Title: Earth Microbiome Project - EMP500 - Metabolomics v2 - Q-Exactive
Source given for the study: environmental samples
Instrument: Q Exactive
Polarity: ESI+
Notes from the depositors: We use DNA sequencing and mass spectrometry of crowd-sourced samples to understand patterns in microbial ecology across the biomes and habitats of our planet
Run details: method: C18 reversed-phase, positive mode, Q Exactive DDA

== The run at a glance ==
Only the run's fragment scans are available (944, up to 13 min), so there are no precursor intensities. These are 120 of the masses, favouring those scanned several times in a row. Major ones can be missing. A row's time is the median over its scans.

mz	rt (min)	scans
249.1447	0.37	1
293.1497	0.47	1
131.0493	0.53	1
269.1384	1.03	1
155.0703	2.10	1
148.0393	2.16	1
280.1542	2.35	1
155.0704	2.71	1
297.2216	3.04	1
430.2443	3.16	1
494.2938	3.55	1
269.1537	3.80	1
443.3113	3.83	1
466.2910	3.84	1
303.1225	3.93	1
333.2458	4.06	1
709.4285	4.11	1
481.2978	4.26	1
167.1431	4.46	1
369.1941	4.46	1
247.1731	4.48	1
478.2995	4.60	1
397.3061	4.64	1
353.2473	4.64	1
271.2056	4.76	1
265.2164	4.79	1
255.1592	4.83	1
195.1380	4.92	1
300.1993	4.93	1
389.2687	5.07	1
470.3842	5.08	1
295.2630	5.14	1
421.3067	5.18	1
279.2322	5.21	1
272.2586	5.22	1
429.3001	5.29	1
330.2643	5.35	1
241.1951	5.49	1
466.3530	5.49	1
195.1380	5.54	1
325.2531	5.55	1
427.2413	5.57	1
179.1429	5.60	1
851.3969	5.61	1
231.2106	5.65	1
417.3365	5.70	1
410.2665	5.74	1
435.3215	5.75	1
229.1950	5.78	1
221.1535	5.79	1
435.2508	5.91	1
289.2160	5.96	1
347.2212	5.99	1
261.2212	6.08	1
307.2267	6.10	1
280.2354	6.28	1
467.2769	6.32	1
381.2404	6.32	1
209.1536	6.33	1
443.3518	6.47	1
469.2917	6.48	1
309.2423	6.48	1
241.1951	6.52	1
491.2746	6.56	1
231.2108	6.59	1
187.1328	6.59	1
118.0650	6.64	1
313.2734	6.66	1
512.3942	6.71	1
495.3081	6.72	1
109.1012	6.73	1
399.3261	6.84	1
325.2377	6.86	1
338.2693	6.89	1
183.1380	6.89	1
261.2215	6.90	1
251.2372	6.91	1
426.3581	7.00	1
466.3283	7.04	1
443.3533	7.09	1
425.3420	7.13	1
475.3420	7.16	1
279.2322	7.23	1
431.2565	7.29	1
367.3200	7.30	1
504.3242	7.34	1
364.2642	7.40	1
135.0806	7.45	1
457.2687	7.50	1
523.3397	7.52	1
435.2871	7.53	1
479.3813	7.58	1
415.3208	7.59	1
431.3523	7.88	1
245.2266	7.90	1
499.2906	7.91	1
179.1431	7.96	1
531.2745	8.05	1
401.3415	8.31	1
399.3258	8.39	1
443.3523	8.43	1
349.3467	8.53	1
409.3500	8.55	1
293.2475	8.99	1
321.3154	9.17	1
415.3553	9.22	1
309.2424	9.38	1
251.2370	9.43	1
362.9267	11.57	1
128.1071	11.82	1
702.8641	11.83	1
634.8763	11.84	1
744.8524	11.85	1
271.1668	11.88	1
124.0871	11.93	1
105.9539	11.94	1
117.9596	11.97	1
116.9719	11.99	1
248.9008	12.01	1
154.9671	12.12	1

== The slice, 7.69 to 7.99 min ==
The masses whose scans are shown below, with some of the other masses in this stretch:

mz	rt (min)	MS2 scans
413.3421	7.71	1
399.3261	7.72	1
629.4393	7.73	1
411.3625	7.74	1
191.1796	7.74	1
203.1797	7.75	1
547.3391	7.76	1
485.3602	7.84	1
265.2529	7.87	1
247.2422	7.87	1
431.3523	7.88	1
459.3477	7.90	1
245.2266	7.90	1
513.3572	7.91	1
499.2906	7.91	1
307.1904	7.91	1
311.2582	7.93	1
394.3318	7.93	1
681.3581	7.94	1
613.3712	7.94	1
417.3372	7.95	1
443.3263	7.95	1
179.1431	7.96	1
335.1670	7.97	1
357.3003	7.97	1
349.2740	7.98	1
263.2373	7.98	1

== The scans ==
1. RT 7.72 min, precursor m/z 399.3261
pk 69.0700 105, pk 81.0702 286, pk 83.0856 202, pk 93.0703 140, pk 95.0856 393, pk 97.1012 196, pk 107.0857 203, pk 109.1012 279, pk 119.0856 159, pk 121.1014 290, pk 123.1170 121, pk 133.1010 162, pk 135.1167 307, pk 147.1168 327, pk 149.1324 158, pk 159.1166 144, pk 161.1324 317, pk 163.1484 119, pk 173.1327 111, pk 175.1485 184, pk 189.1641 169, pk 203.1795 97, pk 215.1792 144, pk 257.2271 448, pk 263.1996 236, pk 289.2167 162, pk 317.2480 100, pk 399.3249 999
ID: C27H43O2+; most likely C27H46O4 as [M+H-2H2O]+. No structure assigned. Likely class: Steroids and steroid derivatives.
Chance of each structure: 3beta,7beta-Dihydroxy-5beta-cholestan-26-oic acid, CC(CCCC(C)C1CCC2C3C(O)CC4CC(O)CCC4(C)C3CCC12C)C(=O)O as [M+H-2H2O]+: 21% | 3-hydroxy-5-cholestenoic acid, CC(CCCC(C)C1CCC2C3CC=C4CC(O)CCC4(C)C3CCC12C)C(=O)O as [M+H-H2O]+: 20% | other: 59%
Peaks: 69.0700: C5H9+ | 81.0702: C6H9+ | 83.0856: C6H11+ | 93.0703: C7H9+ | 95.0856: C7H11+ | 97.1012: C7H13+ | 107.0857: C8H11+ | 109.1012: C8H13+ | 119.0856: C9H11+ | 123.1170: C9H15+ | 133.1010: C10H13+ | 135.1167: C10H15+ | 147.1168: C11H15+ | 149.1324: C11H17+ | 159.1166: C12H15+ | 161.1324: C12H17+ | 163.1484: C12H19+ | 173.1327: C13H17+ | 175.1485: C13H19+ | 189.1641: C14H21+ | 203.1795: C15H23+ | 215.1792: C16H23+ | 257.2271: C19H29+ | 289.2167: C19H29O2+ | 317.2480: C21H33O2+ (loss of C6H10) | 399.3249: precursor

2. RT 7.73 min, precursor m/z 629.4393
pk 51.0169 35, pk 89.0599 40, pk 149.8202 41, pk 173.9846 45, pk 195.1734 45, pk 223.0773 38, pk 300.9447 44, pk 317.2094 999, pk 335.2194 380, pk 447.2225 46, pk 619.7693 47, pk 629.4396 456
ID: C36H62NaO7+; most likely C36H62O7 as [M+Na]+. No structure assigned.
Peaks: 317.2094: C18H30NaO3+ | 335.2194: C18H32NaO4+ | 629.4396: precursor

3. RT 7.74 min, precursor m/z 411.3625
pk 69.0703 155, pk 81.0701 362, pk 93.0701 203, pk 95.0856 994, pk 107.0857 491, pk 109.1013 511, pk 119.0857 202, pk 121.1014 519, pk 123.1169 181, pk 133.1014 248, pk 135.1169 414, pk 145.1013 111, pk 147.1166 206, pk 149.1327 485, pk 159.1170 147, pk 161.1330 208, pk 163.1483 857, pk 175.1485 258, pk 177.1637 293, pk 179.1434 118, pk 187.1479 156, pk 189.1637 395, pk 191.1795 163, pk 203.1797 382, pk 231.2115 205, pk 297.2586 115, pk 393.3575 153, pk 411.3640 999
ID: Composition C29H47O+; not identified further. Likely class: Prenol lipids.
Peaks: 69.0703: C5H9+ | 81.0701: C6H9+ | 93.0701: C7H9+ | 95.0856: C7H11+ | 107.0857: C8H11+ | 109.1013: C8H13+ | 119.0857: C9H11+ | 123.1169: C9H15+ | 133.1014: C10H13+ | 135.1169: C10H15+ | 145.1013: C11H13+ | 147.1166: C11H15+ | 149.1327: C11H17+ | 159.1170: C12H15+ | 161.1330: C12H17+ | 163.1483: C12H19+ | 175.1485: C13H19+ | 177.1637: C13H21+ | 179.1434: C12H19O+ | 187.1479: C14H19+ | 189.1637: C14H21+ | 191.1795: C14H23+ | 203.1797: C15H23+ | 231.2115: C17H27+ | 297.2586: C22H33+ | 411.3640: precursor

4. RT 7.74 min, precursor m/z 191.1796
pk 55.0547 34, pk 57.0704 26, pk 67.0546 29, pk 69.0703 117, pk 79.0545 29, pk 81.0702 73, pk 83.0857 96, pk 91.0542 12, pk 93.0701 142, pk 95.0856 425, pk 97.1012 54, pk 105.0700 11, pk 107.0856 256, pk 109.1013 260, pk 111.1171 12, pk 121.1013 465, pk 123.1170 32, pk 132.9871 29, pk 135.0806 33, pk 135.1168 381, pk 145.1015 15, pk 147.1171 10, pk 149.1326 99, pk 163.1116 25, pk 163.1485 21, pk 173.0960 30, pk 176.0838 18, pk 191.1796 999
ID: Composition C14H23+; not identified further.
Peaks: 55.0547: C4H7+ | 57.0704: C4H9+ | 67.0546: C5H7+ | 69.0703: C5H9+ | 79.0545: C6H7+ | 81.0702: C6H9+ | 83.0857: C6H11+ | 93.0701: C7H9+ (loss of C7H14) | 95.0856: C7H11+ (loss of C7H12) | 97.1012: C7H13+ (loss of C7H10) | 107.0856: C8H11+ (loss of C6H12) | 109.1013: C8H13+ (loss of C6H10) | 123.1170: C9H15+ (loss of C5H8) | 135.1168: C10H15+ (loss of C4H8) | 149.1326: C11H17+ (loss of C3H6) | 163.1485: C12H19+ (loss of C2H4) | 191.1796: precursor

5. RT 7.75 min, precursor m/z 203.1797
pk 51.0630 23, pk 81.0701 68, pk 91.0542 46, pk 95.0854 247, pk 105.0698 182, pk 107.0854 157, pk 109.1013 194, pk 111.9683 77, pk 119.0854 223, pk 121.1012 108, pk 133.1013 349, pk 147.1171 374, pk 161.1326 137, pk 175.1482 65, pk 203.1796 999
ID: Composition C15H23+; not identified further.
Peaks: 81.0701: C6H9+ | 91.0542: C7H7+ | 95.0854: C7H11+ | 105.0698: C8H9+ (loss of C7H14) | 107.0854: C8H11+ (loss of C7H12) | 109.1013: C8H13+ (loss of C7H10) | 119.0854: C9H11+ (loss of C6H12) | 133.1013: C10H13+ (loss of C5H10) | 147.1171: C11H15+ (loss of C4H8) | 161.1326: C12H17+ (loss of C3H6) | 175.1482: C13H19+ (loss of C2H4) | 203.1796: precursor

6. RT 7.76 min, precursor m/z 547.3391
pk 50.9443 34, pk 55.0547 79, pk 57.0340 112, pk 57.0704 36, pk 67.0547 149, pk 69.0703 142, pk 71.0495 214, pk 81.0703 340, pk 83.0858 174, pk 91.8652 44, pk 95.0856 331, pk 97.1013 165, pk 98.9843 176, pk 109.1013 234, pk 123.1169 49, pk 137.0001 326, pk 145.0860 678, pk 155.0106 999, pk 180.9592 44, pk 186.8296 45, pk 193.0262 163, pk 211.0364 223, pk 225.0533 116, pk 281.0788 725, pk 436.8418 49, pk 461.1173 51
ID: C28H52O8P+; most likely C28H51O8P as [M+H]+. No structure assigned. Likely class: Glycerophospholipids.
Peaks: 55.0547: C4H7+ | 57.0340: C3H5O+ | 67.0547: C5H7+ | 69.0703: C5H9+ | 71.0495: C4H7O+ | 81.0703: C6H9+ | 83.0858: C6H11+ | 95.0856: C7H11+ | 97.1013: C7H13+ | 98.9843: H4O4P+ | 109.1013: C8H13+ | 123.1169: C9H15+ | 137.0001: C3H6O4P+ | 145.0860: C7H13O3+ | 155.0106: C3H8O5P+ | 193.0262: C6H10O5P+ | 211.0364: C6H12O6P+ | 225.0533: C7H14O6P+ | 281.0788: C10H18O7P+

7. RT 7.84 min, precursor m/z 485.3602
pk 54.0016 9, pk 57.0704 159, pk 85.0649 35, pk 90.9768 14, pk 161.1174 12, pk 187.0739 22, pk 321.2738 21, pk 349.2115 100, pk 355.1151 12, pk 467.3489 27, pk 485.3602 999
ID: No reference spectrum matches. Ranked ion formulas (unconfirmed): C26H49N2O6+, score 0.13. Mass differences fit H2O to 467.3489. By mass alone: 161.1174 C8H17O3+, 85.0649 C5H9O+, 57.0704 C4H9+.

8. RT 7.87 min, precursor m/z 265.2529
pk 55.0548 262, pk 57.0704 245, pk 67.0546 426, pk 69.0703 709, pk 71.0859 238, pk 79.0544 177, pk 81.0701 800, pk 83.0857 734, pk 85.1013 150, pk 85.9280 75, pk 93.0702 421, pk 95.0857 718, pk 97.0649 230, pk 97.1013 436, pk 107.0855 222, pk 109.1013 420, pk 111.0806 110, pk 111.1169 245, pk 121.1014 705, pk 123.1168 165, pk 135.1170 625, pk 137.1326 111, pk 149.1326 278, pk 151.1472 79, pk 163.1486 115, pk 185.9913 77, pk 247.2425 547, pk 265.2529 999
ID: Composition C18H33O+; not identified further. Likely class: Fatty Acyls.
Peaks: 55.0548: C4H7+ | 57.0704: C4H9+ | 67.0546: C5H7+ | 69.0703: C5H9+ | 71.0859: C5H11+ | 79.0544: C6H7+ | 81.0701: C6H9+ | 83.0857: C6H11+ | 85.1013: C6H13+ | 93.0702: C7H9+ | 95.0857: C7H11+ | 97.0649: C6H9O+ | 97.1013: C7H13+ | 107.0855: C8H11+ | 109.1013: C8H13+ | 111.0806: C7H11O+ | 111.1169: C8H15+ | 123.1168: C9H15+ | 135.1170: C10H15+ | 137.1326: C10H17+ | 149.1326: C11H17+ | 163.1486: C12H19+ | 247.2425: C18H31+ (loss of H2O) | 265.2529: precursor

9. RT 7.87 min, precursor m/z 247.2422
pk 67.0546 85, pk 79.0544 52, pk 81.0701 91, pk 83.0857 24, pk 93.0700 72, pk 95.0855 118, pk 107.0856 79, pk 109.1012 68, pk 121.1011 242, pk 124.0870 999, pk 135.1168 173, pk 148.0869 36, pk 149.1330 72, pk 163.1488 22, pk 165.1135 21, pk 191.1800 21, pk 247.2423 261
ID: Composition C18H31+; not identified further. Much of the strong signal is not assigned to this ion.

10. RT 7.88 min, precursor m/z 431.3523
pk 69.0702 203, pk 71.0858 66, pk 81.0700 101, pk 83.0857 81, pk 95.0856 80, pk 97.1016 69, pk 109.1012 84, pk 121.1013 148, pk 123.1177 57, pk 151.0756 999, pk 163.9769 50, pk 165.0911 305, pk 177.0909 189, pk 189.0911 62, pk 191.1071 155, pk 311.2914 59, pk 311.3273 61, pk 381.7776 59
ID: Composition C28H47O3+; not identified further. Likely class: Prenol lipids.
Peaks: 69.0702: C5H9+ | 71.0858: C5H11+ | 81.0700: C6H9+ | 83.0857: C6H11+ | 95.0856: C7H11+ | 97.1016: C7H13+ | 109.1012: C8H13+ | 123.1177: C9H15+ | 151.0756: C9H11O2+ | 165.0911: C10H13O2+ | 177.0909: C11H13O2+ | 189.0911: C12H13O2+ | 191.1071: C12H15O2+

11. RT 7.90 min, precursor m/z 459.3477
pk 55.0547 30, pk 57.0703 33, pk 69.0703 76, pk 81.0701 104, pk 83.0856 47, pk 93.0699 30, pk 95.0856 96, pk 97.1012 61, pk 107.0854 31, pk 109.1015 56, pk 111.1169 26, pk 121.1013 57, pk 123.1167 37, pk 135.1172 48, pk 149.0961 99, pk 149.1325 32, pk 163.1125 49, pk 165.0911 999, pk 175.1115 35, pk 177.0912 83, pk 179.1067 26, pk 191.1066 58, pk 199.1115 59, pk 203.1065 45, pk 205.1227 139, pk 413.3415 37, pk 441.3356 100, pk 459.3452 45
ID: Composition C29H47O4+; not identified further. Likely class: Prenol lipids.
Peaks: 69.0703: C5H9+ | 81.0701: C6H9+ | 83.0856: C6H11+ | 95.0856: C7H11+ | 97.1012: C7H13+ | 109.1015: C8H13+ | 135.1172: C10H15+ | 149.0961: C10H13O+ | 163.1125: C11H15O+ | 165.0911: C10H13O2+ | 177.0912: C11H13O2+ | 191.1066: C12H15O2+ | 199.1115: C14H15O+ | 203.1065: C13H15O2+ | 205.1227: C13H17O2+ | 441.3356: C29H45O3+ (loss of H2O) | 459.3452: precursor

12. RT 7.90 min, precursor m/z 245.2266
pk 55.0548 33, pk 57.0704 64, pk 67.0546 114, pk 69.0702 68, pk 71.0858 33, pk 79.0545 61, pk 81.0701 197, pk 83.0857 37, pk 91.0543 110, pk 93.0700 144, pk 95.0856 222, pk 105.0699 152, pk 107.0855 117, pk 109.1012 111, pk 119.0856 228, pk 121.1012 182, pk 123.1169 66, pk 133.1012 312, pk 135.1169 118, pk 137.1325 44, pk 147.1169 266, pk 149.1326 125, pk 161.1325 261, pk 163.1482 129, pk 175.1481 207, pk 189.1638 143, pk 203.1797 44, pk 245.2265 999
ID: Composition C18H29+; not identified further. May be an in-source fragment.
Peaks: 55.0548: C4H7+ | 57.0704: C4H9+ | 67.0546: C5H7+ | 69.0702: C5H9+ | 71.0858: C5H11+ | 79.0545: C6H7+ | 81.0701: C6H9+ | 83.0857: C6H11+ | 91.0543: C7H7+ | 93.0700: C7H9+ | 95.0856: C7H11+ | 105.0699: C8H9+ | 107.0855: C8H11+ | 109.1012: C8H13+ | 119.0856: C9H11+ | 123.1169: C9H15+ | 133.1012: C10H13+ | 135.1169: C10H15+ | 137.1325: C10H17+ | 147.1169: C11H15+ (loss of C7H14) | 149.1326: C11H17+ (loss of C7H12) | 161.1325: C12H17+ (loss of C6H12) | 163.1482: C12H19+ (loss of C6H10) | 175.1481: C13H19+ (loss of C5H10) | 189.1638: C14H21+ (loss of C4H8) | 203.1797: C15H23+ (loss of C3H6) | 245.2265: precursor

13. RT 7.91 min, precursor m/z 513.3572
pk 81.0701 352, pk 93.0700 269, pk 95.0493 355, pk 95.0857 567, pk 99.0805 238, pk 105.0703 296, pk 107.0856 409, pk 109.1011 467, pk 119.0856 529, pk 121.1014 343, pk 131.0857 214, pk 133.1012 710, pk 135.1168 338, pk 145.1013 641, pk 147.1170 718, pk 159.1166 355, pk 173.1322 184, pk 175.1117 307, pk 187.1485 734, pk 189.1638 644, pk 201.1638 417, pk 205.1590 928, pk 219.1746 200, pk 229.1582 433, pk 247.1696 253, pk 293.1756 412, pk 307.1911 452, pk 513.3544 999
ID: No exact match. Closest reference: Alisol B 23-acetate, CC(=O)OC(CC(C)C1=C2CC(O)C3C4(C)CCC(=O)C(C)(C)C4CCC3(C)C2(C)CC1)C1OC1(C)C ([M+H-H2O]+ 497.3625), shifted by +15.9949 (+O). That gives C32H49O5+. The formula is firmer than the structure.
Peaks: 81.0701: C6H9+ | 93.0700: C7H9+ | 95.0857: C7H11+ | 99.0805: C6H11O+ | 105.0703: C8H9+ | 107.0856: C8H11+ | 109.1011: C8H13+ | 119.0856: C9H11+ | 131.0857: C10H11+ | 133.1012: C10H13+ | 135.1168: C10H15+ | 145.1013: C11H13+ | 147.1170: C11H15+ | 159.1166: C12H15+ | 173.1322: C13H17+ | 175.1117: C12H15O+ | 187.1485: C14H19+ | 189.1638: C14H21+ | 201.1638: C15H21+ | 205.1590: C14H21O+ | 219.1746: C15H23O+ | 229.1582: C16H21O+ | 247.1696: C16H23O2+ | 513.3544: precursor

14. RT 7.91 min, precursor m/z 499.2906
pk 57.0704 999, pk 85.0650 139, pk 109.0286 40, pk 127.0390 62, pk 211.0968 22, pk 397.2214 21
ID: Composition C26H43O9+; not identified further. Likely class: Carboxylic acids and derivatives.
Chance of each structure: CC(C)(C)C(=O)OCC(O)C1OC(OC(=O)C(C)(C)C)C(OC(=O)C(C)(C)C)C1OC(=O)C(C)(C)C as [M+H-H2O]+: 18% | CCC(C)C(=O)OCC1OC(O)C(OC(=O)C(C)CC)C(OC(=O)C(C)CC)C1OC(=O)C(C)CC as [M+H-H2O]+: 10% | CC(C)(C)C(=O)OCC1OC(O)C(OC(=O)C(C)(C)C)C(OC(=O)C(C)(C)C)C1OC(=O)C(C)(C)C as [M+H-H2O]+: 10% | CC(C)(C)C(=O)OCC1OC=C(OC(=O)C(C)(C)C)C(OC(=O)C(C)(C)C)C1OC(=O)C(C)(C)C as [M+H]+: 9% | CC(C)(C)C(=O)OCC(O)C(OC(=O)C(C)(C)C)C(OC(=O)C(C)(C)C)C(C=O)OC(=O)C(C)(C)C as [M+H-H2O]+: 5% | other: 48%
Peaks: 57.0704: C4H9+ | 85.0650: C5H9O+ | 127.0390: C6H7O3+

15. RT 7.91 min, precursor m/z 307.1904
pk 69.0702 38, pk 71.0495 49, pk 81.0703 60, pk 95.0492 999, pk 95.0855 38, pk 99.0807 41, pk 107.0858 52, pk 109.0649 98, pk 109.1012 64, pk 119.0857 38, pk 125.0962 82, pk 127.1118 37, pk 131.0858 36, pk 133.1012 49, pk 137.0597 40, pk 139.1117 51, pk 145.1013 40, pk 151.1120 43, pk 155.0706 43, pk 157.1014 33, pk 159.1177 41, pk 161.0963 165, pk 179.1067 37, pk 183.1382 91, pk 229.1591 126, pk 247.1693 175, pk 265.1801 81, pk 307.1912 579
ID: Composition C18H27O4+; not identified further.
Peaks: 71.0495: C4H7O+ | 81.0703: C6H9+ | 95.0492: C6H7O+ | 99.0807: C6H11O+ | 107.0858: C8H11+ | 109.0649: C7H9O+ | 109.1012: C8H13+ | 125.0962: C8H13O+ | 133.1012: C10H13+ | 137.0597: C8H9O2+ | 139.1117: C9H15O+ | 151.1120: C10H15O+ | 155.0706: C8H11O3+ | 159.1177: C12H15+ | 161.0963: C11H13O+ | 183.1382: C11H19O2+ | 229.1591: C16H21O+ (loss of C2H6O3) | 247.1693: C16H23O2+ (loss of C2H4O2) | 265.1801: C16H25O3+ (loss of C2H2O) | 307.1912: precursor

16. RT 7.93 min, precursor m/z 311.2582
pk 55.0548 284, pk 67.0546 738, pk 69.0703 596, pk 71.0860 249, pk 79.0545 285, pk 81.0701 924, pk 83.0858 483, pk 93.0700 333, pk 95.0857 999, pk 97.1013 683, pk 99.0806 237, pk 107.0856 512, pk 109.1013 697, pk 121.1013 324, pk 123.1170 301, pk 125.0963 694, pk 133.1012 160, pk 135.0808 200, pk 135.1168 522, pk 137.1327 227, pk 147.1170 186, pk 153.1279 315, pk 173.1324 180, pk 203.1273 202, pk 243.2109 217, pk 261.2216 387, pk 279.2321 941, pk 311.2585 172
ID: Composition C19H35O3+; not identified further. Likely class: Fatty Acyls.
Peaks: 55.0548: C4H7+ | 67.0546: C5H7+ | 69.0703: C5H9+ | 71.0860: C5H11+ | 79.0545: C6H7+ | 81.0701: C6H9+ | 83.0858: C6H11+ | 93.0700: C7H9+ | 95.0857: C7H11+ | 97.1013: C7H13+ | 99.0806: C6H11O+ | 107.0856: C8H11+ | 109.1013: C8H13+ | 123.1170: C9H15+ | 125.0963: C8H13O+ | 133.1012: C10H13+ | 135.0808: C9H11O+ | 135.1168: C10H15+ | 137.1327: C10H17+ | 147.1170: C11H15+ | 153.1279: C10H17O+ | 243.2109: C18H27+ | 261.2216: C18H29O+ | 279.2321: C18H31O2+ (loss of CH4O) | 311.2585: precursor

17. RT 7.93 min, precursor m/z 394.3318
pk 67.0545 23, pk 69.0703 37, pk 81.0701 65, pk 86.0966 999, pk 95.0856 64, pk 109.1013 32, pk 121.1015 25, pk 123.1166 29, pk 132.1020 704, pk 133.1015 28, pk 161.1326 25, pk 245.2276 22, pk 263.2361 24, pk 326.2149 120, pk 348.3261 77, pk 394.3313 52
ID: Lipid FA 18:2 amide of leucine (C24H43NO3, [M+H]+), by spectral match. Double-bond position and branching are not determined. Belongs to N-acyl amide.
Peaks: 67.0545: C5H7+ | 69.0703: C5H9+ | 81.0701: C6H9+ | 86.0966: C5H12N+ | 95.0856: C7H11+ | 109.1013: C8H13+ | 123.1166: C9H15+ | 132.1020: C6H14NO2+ | 133.1015: C10H13+ | 161.1326: C12H17+ | 263.2361: C18H31O+ | 348.3261: C23H42NO+ (loss of CH2O2) | 394.3313: precursor

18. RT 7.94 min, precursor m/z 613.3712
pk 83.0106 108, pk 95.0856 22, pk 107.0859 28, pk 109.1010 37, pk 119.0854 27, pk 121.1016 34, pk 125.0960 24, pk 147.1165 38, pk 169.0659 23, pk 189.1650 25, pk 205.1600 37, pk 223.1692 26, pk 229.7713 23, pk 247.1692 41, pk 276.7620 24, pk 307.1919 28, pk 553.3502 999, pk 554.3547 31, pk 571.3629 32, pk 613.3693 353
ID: C34H54NaO8+; most likely C34H54O8 as [M+Na]+. No structure assigned.
Peaks: 83.0106: C2H4NaO2+ | 247.1692: C16H23O2+ | 553.3502: C32H50NaO6+ (loss of C2H4O2) | 613.3693: precursor

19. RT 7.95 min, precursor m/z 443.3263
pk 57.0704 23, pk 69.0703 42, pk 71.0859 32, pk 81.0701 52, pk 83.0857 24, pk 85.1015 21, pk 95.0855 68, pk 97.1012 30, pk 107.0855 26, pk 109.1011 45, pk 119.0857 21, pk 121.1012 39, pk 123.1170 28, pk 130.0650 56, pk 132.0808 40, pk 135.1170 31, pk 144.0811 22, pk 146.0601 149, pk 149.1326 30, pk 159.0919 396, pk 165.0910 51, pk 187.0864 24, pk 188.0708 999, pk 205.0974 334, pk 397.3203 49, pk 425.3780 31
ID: [M+H]+ of C16:0 N-Acyl Tryptophan (C27H42N2O3); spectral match. CCCCCCCCCCCCCCCC(=O)NC(Cc1c[nH]c2ccccc12)C(=O)O Chain isomers are possible. Compound class: Carboxylic acids and derivatives.
Peaks: 81.0701: C6H9+ | 83.0857: C6H11+ | 85.1015: C6H13+ | 95.0855: C7H11+ | 109.1011: C8H13+ | 130.0650: C9H8N+ | 132.0808: C9H10N+ | 144.0811: C10H10N+ | 146.0601: C9H8NO+ | 159.0919: C10H11N2+ | 187.0864: C11H11N2O+ | 188.0708: C11H10NO2+ | 205.0974: C11H13N2O2+ | 397.3203: C26H41N2O+ (loss of CH2O2)

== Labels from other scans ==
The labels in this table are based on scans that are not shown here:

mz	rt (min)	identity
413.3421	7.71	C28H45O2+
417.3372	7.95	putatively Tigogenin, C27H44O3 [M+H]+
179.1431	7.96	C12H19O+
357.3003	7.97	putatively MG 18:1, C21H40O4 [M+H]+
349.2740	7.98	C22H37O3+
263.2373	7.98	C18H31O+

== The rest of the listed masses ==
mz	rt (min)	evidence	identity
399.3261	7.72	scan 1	probably C27H46O4 [M+H-2H2O]+
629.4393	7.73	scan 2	probably C36H62O7 [M+Na]+
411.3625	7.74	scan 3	C29H47O+
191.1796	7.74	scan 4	C14H23+
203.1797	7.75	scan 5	C15H23+
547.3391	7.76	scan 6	probably C28H51O8P [M+H]+
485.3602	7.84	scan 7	unknown
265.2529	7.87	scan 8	C18H33O+
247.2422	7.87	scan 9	probably C18H31+ (the spectrum may be mixed)
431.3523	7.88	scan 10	C28H47O3+
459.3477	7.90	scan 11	C29H47O4+
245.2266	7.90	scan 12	C18H29+
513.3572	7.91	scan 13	C32H49O5+
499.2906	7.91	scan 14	C26H43O9+
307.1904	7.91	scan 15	C18H27O4+
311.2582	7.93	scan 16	C19H35O3+
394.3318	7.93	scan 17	putatively FA 18:2 amide of leucine, C24H43NO3 [M+H]+
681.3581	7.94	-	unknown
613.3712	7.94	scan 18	probably C34H54O8 [M+Na]+
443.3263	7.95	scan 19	putatively C16:0 N-Acyl Tryptophan or an isomer, C27H42N2O3 [M+H]+
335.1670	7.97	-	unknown